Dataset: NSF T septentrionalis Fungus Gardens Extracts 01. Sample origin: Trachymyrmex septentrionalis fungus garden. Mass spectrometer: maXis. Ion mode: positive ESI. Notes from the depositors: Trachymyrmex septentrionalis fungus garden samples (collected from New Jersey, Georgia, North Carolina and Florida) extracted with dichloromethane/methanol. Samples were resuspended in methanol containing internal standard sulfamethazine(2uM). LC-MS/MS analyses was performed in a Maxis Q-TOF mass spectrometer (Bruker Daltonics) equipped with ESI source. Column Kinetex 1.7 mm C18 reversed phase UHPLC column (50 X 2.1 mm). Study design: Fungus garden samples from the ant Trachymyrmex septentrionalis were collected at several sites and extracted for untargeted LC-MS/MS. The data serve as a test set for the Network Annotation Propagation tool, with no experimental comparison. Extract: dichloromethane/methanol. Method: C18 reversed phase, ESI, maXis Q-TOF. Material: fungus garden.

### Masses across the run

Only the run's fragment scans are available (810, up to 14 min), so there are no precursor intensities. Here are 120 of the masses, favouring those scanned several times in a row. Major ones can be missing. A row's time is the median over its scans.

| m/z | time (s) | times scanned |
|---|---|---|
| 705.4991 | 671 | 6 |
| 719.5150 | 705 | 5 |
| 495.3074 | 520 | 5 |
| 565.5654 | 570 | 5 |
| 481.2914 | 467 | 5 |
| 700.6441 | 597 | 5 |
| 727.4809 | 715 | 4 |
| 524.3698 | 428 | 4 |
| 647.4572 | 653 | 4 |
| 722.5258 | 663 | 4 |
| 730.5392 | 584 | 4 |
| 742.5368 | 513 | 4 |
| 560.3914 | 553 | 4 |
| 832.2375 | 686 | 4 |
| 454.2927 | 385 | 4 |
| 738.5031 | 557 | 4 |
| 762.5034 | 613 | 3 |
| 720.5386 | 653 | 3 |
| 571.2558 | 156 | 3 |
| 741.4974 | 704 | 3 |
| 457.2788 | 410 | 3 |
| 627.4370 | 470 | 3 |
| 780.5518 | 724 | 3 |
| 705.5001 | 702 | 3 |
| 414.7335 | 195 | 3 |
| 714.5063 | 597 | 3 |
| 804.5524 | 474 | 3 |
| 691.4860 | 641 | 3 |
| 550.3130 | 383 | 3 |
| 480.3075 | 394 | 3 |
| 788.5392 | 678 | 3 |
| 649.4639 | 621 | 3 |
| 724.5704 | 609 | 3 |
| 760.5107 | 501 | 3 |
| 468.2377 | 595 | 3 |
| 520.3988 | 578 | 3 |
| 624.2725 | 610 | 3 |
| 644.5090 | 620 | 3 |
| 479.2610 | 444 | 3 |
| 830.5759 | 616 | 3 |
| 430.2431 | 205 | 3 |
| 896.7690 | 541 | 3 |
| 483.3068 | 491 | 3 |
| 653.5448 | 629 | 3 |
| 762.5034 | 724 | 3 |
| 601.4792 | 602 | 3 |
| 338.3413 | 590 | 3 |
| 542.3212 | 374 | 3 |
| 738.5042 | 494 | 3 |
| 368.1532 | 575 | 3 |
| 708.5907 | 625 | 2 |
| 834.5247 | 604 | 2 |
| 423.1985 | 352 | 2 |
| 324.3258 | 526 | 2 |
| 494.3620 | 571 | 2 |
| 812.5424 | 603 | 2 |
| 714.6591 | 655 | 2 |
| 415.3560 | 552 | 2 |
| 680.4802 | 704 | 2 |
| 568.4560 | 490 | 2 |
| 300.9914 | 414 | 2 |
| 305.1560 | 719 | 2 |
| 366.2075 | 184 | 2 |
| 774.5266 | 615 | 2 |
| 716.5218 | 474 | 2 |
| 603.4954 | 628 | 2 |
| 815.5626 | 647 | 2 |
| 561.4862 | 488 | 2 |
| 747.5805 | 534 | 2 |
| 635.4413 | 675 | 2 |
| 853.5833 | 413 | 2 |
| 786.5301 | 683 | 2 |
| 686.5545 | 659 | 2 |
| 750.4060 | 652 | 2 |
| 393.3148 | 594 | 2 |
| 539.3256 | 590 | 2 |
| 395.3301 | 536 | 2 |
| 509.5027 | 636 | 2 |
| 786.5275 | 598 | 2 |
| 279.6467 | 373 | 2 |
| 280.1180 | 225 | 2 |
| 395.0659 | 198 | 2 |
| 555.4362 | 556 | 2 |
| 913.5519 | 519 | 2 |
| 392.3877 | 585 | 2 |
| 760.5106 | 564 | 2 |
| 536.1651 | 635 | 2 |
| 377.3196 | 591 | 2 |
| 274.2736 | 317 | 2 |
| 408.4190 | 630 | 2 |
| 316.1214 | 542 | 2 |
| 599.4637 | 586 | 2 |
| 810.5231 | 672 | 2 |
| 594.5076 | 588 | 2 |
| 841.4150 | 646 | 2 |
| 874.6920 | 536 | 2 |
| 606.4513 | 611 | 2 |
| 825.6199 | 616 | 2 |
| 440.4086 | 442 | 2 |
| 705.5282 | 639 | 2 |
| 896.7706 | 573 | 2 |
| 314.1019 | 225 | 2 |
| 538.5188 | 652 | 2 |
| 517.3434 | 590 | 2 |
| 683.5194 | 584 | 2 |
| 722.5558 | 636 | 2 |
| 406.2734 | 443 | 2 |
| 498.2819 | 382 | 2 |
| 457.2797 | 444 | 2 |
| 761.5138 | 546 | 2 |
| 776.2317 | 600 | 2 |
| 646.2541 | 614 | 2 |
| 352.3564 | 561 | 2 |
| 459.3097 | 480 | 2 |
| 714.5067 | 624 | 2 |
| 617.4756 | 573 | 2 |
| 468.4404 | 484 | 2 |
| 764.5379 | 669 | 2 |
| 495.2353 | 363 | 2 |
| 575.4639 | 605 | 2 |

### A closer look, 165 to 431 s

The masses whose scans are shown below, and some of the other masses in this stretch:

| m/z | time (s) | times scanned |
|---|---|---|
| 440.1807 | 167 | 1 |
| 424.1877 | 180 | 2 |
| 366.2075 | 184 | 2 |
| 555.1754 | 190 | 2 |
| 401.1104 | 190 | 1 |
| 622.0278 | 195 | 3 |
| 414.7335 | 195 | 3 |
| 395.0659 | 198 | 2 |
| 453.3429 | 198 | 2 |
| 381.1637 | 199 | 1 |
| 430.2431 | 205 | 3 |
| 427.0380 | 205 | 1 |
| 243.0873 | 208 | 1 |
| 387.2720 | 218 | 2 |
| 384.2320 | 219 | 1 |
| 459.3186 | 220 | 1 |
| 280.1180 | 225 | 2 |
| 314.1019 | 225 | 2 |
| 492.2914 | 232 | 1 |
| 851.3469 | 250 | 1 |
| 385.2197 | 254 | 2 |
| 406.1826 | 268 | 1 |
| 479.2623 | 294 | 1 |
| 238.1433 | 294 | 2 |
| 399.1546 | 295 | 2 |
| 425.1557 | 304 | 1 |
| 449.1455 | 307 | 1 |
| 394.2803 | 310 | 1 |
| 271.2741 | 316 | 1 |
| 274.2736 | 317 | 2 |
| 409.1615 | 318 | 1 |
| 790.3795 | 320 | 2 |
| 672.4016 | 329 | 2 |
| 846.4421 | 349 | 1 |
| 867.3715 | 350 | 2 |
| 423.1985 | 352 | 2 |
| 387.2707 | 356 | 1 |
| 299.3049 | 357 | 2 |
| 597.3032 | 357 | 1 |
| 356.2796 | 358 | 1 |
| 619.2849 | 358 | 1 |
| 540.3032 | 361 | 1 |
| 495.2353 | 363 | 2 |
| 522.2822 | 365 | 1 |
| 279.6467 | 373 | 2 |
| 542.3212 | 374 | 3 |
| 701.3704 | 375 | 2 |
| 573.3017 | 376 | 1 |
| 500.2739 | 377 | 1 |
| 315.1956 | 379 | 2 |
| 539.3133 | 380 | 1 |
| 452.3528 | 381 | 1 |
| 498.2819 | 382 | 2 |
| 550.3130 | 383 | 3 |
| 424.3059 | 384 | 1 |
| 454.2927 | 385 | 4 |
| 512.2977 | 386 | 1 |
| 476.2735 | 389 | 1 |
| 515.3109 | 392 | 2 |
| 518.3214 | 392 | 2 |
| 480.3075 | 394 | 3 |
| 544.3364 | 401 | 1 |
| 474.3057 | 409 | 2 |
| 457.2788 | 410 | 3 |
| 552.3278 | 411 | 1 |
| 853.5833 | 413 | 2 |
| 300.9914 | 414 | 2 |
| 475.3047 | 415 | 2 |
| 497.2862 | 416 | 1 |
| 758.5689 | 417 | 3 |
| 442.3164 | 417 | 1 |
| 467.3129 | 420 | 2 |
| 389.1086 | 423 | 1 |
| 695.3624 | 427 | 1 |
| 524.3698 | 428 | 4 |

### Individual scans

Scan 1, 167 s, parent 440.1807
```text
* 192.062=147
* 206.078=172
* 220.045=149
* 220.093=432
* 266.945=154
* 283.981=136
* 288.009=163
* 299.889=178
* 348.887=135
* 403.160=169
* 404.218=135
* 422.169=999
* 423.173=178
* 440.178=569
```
Tentative formulas, best first: C23H26N3O6+, score 0.50. Losses from the precursor: H2O to 422.169.

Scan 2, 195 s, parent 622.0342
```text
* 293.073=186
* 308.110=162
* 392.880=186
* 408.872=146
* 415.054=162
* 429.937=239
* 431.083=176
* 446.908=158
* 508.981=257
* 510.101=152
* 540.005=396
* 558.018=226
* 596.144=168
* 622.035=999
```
Losses from the precursor: CH2O2 + H2O to 558.018.

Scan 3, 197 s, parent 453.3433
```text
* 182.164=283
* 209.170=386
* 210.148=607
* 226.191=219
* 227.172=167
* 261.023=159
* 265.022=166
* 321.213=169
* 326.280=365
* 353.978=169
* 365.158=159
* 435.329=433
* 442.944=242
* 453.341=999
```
The ion is C24H45N4O4+. A better scan would help confirm this.

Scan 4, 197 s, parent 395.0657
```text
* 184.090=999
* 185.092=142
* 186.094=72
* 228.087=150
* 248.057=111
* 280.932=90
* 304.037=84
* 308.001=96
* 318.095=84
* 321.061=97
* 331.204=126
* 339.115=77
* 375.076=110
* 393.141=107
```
Tentative formulas, best first: C15H15N4O7S+, score 0.33.

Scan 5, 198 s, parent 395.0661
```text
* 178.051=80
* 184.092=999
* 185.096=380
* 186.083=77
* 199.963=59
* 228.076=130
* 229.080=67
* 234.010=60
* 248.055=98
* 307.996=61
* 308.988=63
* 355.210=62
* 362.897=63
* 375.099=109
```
Tentative formulas, best first: C15H15N4O7S+, score 0.09.

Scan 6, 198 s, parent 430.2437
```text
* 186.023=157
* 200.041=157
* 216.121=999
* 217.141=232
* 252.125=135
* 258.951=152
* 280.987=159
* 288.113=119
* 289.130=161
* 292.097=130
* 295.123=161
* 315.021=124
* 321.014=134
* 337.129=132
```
Tentative composition C21H36NO8+. A better scan would help confirm this.

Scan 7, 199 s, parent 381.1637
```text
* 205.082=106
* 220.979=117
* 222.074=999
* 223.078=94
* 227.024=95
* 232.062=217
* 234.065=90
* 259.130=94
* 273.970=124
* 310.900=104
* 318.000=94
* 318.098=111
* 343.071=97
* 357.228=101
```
Tentative composition C18H25N2O7+. A better scan would help confirm this. Confidence 0.69.
Assigned peaks:
205.082 C7H13N2O5+
259.130 C11H19N2O5+
318.098 C16H16NO6+

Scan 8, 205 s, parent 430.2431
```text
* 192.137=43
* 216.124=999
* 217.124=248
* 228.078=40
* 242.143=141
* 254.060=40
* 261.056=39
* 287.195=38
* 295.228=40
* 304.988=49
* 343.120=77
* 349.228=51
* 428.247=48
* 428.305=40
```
Tentative composition C21H36NO8+. A better scan would help confirm this.

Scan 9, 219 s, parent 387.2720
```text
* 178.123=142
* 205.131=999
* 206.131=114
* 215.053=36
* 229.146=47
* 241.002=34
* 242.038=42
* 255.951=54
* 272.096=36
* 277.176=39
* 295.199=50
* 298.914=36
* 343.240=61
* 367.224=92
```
The ion is C20H36N4NaO2+. A better scan would help confirm this. Confidence 0.96.
Assigned peaks:
178.123 C11H16NO+
205.131 C10H18N2NaO+

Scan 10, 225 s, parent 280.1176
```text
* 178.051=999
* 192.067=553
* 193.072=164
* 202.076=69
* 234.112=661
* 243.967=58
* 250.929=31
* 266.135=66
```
C14H18NO5+; most likely C14H17NO5 as [M+H]+. No structure assigned. A better scan would help confirm this. Confidence 0.91.
Assigned peaks:
178.051 C9H8NO3+
234.112 C13H16NO3+

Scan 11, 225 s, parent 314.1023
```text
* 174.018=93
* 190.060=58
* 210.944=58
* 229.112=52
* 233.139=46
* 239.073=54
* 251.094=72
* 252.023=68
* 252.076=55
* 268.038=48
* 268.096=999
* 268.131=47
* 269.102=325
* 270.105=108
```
Tentative composition C17H16NO5+. Confidence 0.64.
Assigned peaks:
268.096 C16H14NO3+

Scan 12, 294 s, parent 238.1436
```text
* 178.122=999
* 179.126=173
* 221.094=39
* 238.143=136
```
C13H20NO3+; most likely C13H19NO3 as [M+H]+. No structure assigned. Confidence 0.91.
Assigned peaks:
178.122 C11H16NO+
238.143 C13H20NO3+ (precursor)

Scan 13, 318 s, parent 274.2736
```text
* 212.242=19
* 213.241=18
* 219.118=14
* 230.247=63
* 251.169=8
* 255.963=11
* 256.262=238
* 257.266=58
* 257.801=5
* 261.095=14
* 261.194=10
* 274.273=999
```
C16H36NO2+; most likely C16H35NO2 as [M+H]+. No structure assigned. A better scan would help confirm this. Confidence 0.83.
Assigned peaks:
230.247 C14H32NO+
256.262 C16H34NO+
274.273 C16H36NO2+ (precursor)
Candidates for C16H35NO2 [M+H]+, with the chance of each:
Lauryldiethanolamine, CCCCCCCCCCCCN(CCO)CCO, p=0.16
not listed, p=0.84

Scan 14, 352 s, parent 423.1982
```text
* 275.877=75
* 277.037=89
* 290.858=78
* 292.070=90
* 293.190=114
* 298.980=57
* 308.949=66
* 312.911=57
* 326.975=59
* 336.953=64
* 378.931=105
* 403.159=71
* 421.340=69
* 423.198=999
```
Tentative composition C20H32NaO8+. This ion alone may not settle the call.

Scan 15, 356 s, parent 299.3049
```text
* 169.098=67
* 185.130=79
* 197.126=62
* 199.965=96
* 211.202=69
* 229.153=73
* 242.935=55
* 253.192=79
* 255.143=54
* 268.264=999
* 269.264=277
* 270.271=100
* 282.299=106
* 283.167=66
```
[M+H]+ of C18H38N2O; probably N-(4-aminobutyl)tetradecanamide, CCCCCCCCCCCCCC(=O)NCCCCN or a near isomer. Confidence 0.79.
Assigned peaks:
268.264 C17H34NO+

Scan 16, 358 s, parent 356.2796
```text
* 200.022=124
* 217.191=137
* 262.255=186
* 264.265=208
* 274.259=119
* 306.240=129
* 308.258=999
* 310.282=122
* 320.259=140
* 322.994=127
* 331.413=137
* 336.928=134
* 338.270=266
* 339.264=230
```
The ion is C20H38NO4+.

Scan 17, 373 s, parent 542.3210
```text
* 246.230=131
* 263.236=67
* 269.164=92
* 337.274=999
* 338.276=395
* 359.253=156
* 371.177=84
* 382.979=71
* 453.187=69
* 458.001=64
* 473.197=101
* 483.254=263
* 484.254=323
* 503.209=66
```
C26H50NNaO7P+; most likely C26H50NO7P as [M+Na]+. No structure assigned. A better scan would help confirm this. Confidence 0.76.
Assigned peaks:
263.236 C18H31O+
337.274 C21H37O3+

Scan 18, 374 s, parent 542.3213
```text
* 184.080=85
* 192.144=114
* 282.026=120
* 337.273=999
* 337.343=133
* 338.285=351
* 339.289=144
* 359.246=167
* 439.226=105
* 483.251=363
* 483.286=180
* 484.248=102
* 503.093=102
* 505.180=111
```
C26H50NNaO7P+; most likely C26H50NO7P as [M+Na]+. No structure assigned. Confidence 0.79. Likely class: Glycerophospholipids.
Assigned peaks:
338.285 C24H36N+

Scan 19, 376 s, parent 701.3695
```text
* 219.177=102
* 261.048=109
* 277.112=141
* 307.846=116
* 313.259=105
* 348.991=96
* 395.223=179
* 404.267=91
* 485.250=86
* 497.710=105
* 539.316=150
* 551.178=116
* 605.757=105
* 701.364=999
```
Tentative formulas, best first: C41H51F2N4O2S+, score 0.31; C38H52F3N4O3S+, score 0.18. Losses from the precursor: C6H10O5 to 539.316.

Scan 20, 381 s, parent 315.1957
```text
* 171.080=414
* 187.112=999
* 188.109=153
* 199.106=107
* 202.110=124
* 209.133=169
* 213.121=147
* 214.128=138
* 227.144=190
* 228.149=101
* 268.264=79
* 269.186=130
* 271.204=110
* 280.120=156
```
[M+H]+ of C20H26O3; a weak lead is CC(C)c1ccc2c(c1)C(=O)CC1C(C)(C(=O)O)CCCC21C or something close to it. A better scan would help confirm this. Confidence 0.57.
Assigned peaks:
171.080 C12H11O+
187.112 C13H15O+
209.133 C16H17+
Candidates for C20H26O3 [M+H]+, with the chance of each:
CC(C)c1ccc2c(c1)C(=O)CC1C(C)(C(=O)O)CCCC21C, p=0.38
CC(C)c1ccc2c(c1)C(=O)C(O)C1C(C)(C=O)CCCC21C, p=0.03
not listed, p=0.59

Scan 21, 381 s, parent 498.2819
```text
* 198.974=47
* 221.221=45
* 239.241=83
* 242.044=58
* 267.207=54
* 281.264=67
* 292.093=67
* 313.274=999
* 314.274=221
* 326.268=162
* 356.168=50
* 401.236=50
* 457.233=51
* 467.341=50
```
Probably LPS 16:0, C22H44NO9P, as [M+H]+. Confidence 0.75.
Assigned peaks:
267.207 C13H32O3P+
313.274 C19H37O3+
326.268 C19H36NO3+

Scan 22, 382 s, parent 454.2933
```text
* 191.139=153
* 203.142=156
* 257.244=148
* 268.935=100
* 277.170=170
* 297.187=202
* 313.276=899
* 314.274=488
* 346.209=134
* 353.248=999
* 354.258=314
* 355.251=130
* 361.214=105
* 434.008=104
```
The ion is C21H45NO7P+. A better scan would help confirm this.

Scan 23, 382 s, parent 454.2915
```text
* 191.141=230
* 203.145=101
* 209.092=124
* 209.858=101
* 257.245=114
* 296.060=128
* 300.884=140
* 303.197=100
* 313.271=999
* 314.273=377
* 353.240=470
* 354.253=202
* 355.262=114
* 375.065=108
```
LPE 16:0, C21H44NO7P, [M+H]+; lysophosphatidylethanolamine by its class-specific fragments.
Assigned peaks:
355.262 C17H40O5P+

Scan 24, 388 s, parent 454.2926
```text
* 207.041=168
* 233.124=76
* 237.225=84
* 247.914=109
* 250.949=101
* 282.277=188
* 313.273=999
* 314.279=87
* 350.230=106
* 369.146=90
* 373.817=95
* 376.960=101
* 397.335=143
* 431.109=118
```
Level 3: LPE 16:0 | C21H44NO7P | [M+H]+. The spectrum gives chain length, not branching or attachment site.
Assigned peaks:
207.041 C7H12O5P+
282.277 C18H36NO+
313.273 C19H37O3+

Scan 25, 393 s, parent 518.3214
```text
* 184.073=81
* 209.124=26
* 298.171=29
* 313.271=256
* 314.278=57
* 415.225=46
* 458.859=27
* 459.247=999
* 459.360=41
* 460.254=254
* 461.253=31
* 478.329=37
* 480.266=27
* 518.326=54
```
A weak lead: LPC 16:0, C24H50NO7P, [M+Na]+. Confidence 0.58.
Assigned peaks:
459.247 C21H41NaO7P+
518.326 C24H50NNaO7P+ (precursor)

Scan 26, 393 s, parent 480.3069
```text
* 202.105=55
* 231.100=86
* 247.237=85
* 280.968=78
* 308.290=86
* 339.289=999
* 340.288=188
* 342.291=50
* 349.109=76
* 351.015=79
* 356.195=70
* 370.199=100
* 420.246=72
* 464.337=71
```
Level 3: LPE 18:1 | C23H46NO7P | [M+H]+.
Assigned peaks:
231.100 C14H15O3+
339.289 C21H39O3+
370.199 C15H33NO7P+

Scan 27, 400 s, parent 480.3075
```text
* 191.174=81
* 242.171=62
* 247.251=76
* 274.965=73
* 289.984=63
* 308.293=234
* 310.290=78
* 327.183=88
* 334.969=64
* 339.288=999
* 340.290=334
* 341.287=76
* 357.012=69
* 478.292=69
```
LPE 18:1, C23H46NO7P, [M+H]+; lysophosphatidylethanolamine by its class-specific fragments. Double-bond position and branching are not determined.
Assigned peaks:
339.288 C21H39O3+

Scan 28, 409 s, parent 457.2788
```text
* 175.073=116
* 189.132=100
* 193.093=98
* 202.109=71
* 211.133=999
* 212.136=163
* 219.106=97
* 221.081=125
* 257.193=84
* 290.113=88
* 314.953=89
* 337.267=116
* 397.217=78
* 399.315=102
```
Tentative composition C24H41O8+. Confidence 0.58.
Assigned peaks:
211.133 C12H19O3+
221.081 C12H13O4+

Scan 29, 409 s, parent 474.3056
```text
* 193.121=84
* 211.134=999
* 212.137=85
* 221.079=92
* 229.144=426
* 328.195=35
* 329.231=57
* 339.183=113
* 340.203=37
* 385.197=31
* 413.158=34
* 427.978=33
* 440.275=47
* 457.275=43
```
The ion is C24H44NO8+. A better scan would help confirm this.

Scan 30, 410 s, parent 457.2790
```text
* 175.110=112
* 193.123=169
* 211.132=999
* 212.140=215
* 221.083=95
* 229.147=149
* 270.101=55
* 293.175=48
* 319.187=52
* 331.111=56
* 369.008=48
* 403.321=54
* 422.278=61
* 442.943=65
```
The ion is C24H41O8+. A better scan would help confirm this. Confidence 0.93.
Assigned peaks:
211.132 C12H19O3+
293.175 C17H25O4+

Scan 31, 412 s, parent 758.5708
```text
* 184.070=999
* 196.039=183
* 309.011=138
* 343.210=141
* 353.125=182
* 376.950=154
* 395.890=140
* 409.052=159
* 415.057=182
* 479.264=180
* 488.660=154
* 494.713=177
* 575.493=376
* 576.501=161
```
Tentative composition C42H81NO8P+.

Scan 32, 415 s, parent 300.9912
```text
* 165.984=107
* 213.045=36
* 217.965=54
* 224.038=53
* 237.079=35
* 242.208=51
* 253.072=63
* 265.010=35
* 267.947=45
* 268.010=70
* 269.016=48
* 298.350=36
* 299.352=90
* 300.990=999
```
The ion is C14H9N2S3+. A better scan would help confirm this.

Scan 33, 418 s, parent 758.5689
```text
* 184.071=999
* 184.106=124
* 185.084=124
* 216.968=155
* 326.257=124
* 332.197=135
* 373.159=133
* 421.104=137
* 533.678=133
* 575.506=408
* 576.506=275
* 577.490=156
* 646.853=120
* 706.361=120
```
The ion is C42H81NO8P+.

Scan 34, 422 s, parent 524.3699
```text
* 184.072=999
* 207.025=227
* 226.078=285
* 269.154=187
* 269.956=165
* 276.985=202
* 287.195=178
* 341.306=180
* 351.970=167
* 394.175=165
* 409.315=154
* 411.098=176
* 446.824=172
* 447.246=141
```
The ion is C26H55NO7P+.

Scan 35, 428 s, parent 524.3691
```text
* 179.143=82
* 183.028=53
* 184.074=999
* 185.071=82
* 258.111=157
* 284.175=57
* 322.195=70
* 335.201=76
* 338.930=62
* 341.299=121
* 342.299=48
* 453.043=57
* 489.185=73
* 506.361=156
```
The ion is C26H55NO7P+. Confidence 0.90. Likely class: Glycerophospholipids.
Assigned peaks:
179.143 C12H19O+
184.074 C5H15NO4P+
506.361 C26H53NO6P+

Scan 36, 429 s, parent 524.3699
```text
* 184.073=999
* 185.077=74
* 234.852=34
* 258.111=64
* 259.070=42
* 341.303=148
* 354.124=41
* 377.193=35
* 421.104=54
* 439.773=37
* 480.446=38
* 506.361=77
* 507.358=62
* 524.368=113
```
The ion is C26H55NO7P+. Confidence 0.98. Likely class: Glycerophospholipids. A better scan would help confirm this.
Assigned peaks:
184.073 C5H15NO4P+
258.111 C8H21NO6P+
341.303 C21H41O3+
506.361 C26H53NO6P+
524.368 C26H55NO7P+ (precursor)

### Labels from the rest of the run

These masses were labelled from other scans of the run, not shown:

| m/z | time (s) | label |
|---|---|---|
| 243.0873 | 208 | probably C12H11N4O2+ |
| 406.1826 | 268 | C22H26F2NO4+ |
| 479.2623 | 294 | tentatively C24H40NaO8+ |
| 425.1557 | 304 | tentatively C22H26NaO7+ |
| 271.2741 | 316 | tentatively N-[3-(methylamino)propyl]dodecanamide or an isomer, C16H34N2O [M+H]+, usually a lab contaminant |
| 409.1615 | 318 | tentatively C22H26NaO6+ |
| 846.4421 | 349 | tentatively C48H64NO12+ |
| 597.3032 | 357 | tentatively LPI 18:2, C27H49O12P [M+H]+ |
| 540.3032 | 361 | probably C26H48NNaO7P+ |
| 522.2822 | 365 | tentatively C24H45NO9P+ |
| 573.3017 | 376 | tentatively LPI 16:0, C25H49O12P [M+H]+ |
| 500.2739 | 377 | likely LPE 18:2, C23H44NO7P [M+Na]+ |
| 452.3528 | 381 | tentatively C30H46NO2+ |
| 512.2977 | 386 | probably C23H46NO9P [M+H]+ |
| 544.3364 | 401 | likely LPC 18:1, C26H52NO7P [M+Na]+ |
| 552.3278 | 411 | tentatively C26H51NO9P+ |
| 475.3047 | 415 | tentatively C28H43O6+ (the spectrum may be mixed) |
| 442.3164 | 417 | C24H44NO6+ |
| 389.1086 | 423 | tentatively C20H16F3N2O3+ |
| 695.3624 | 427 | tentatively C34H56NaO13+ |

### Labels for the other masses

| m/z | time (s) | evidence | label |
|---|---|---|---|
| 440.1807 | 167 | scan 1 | unassigned |
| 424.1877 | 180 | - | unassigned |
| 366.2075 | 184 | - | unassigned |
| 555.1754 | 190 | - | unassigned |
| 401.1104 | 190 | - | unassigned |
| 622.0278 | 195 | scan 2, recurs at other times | unassigned (perhaps background, or a peak's tail) |
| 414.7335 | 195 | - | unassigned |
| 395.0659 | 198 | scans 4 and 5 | unassigned |
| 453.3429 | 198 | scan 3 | probably C24H45N4O4+ |
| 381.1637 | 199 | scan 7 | tentatively C18H25N2O7+ |
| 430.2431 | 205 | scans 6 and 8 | tentatively C21H36NO8+ |
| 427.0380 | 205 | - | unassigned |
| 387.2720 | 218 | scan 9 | probably C20H36N4NaO2+ |
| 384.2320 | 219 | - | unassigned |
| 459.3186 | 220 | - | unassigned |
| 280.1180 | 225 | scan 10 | probably C14H17NO5 [M+H]+ |
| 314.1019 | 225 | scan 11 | tentatively C17H16NO5+ |
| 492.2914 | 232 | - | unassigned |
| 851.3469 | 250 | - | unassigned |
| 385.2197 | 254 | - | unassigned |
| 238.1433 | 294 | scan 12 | probably C13H19NO3 [M+H]+ |
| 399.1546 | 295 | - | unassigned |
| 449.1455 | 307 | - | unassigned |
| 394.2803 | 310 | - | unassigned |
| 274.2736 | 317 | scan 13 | probably C16H35NO2 [M+H]+ |
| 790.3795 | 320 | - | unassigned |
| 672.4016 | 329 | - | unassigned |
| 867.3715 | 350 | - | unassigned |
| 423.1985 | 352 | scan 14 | tentatively C20H32NaO8+ |
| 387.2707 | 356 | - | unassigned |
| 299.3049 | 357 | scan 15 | likely N-(4-aminobutyl)tetradecanamide or an isomer, C18H38N2O [M+H]+ |
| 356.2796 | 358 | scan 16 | probably C20H38NO4+ |
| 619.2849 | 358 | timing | probably [M+Na]+ of the molecule that gives 597.3032 (tentatively LPI 18:2) |
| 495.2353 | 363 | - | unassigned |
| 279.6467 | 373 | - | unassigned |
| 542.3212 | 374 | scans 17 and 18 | probably C26H50NO7P [M+Na]+ |
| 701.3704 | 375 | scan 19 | unassigned |
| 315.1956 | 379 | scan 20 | tentatively CC(C)c1ccc2c(c1)C(=O)CC1C(C)(C(=O)O)CCCC21C or an isomer, C20H26O3 [M+H]+ |
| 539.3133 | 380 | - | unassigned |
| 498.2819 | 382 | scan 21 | likely LPS 16:0, C22H44NO9P [M+H]+ |
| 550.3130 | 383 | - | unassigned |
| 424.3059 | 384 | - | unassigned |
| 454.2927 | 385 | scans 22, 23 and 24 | LPE 16:0, C21H44NO7P [M+H]+ |
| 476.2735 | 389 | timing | probably [M+Na]+ of the molecule that gives 454.2927 (LPE 16:0) |
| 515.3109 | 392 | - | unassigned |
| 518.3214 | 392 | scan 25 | tentatively LPC 16:0, C24H50NO7P [M+Na]+ |
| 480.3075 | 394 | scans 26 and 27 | LPE 18:1, C23H46NO7P [M+H]+ |
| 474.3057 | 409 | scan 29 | probably C24H44NO8+ |
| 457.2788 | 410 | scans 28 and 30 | tentatively C24H41O8+ |
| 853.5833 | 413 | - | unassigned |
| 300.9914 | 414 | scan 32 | probably C14H9N2S3+ |
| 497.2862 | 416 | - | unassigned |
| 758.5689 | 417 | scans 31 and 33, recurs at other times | tentatively C42H81NO8P+ (perhaps background, or a peak's tail) |
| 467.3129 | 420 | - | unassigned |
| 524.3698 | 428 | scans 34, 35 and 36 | probably C26H55NO7P+ |

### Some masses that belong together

- At 357 s, 2 masses probably come from one molecule, tentatively LPI 18:2 (C27H49O12P): 597.3032 [M+H]+ and 619.2849 [M+Na]+.
- At 385 s, 2 masses probably come from one molecule, LPE 16:0 (C21H44NO7P): 454.2927 [M+H]+ and 476.2735 [M+Na]+.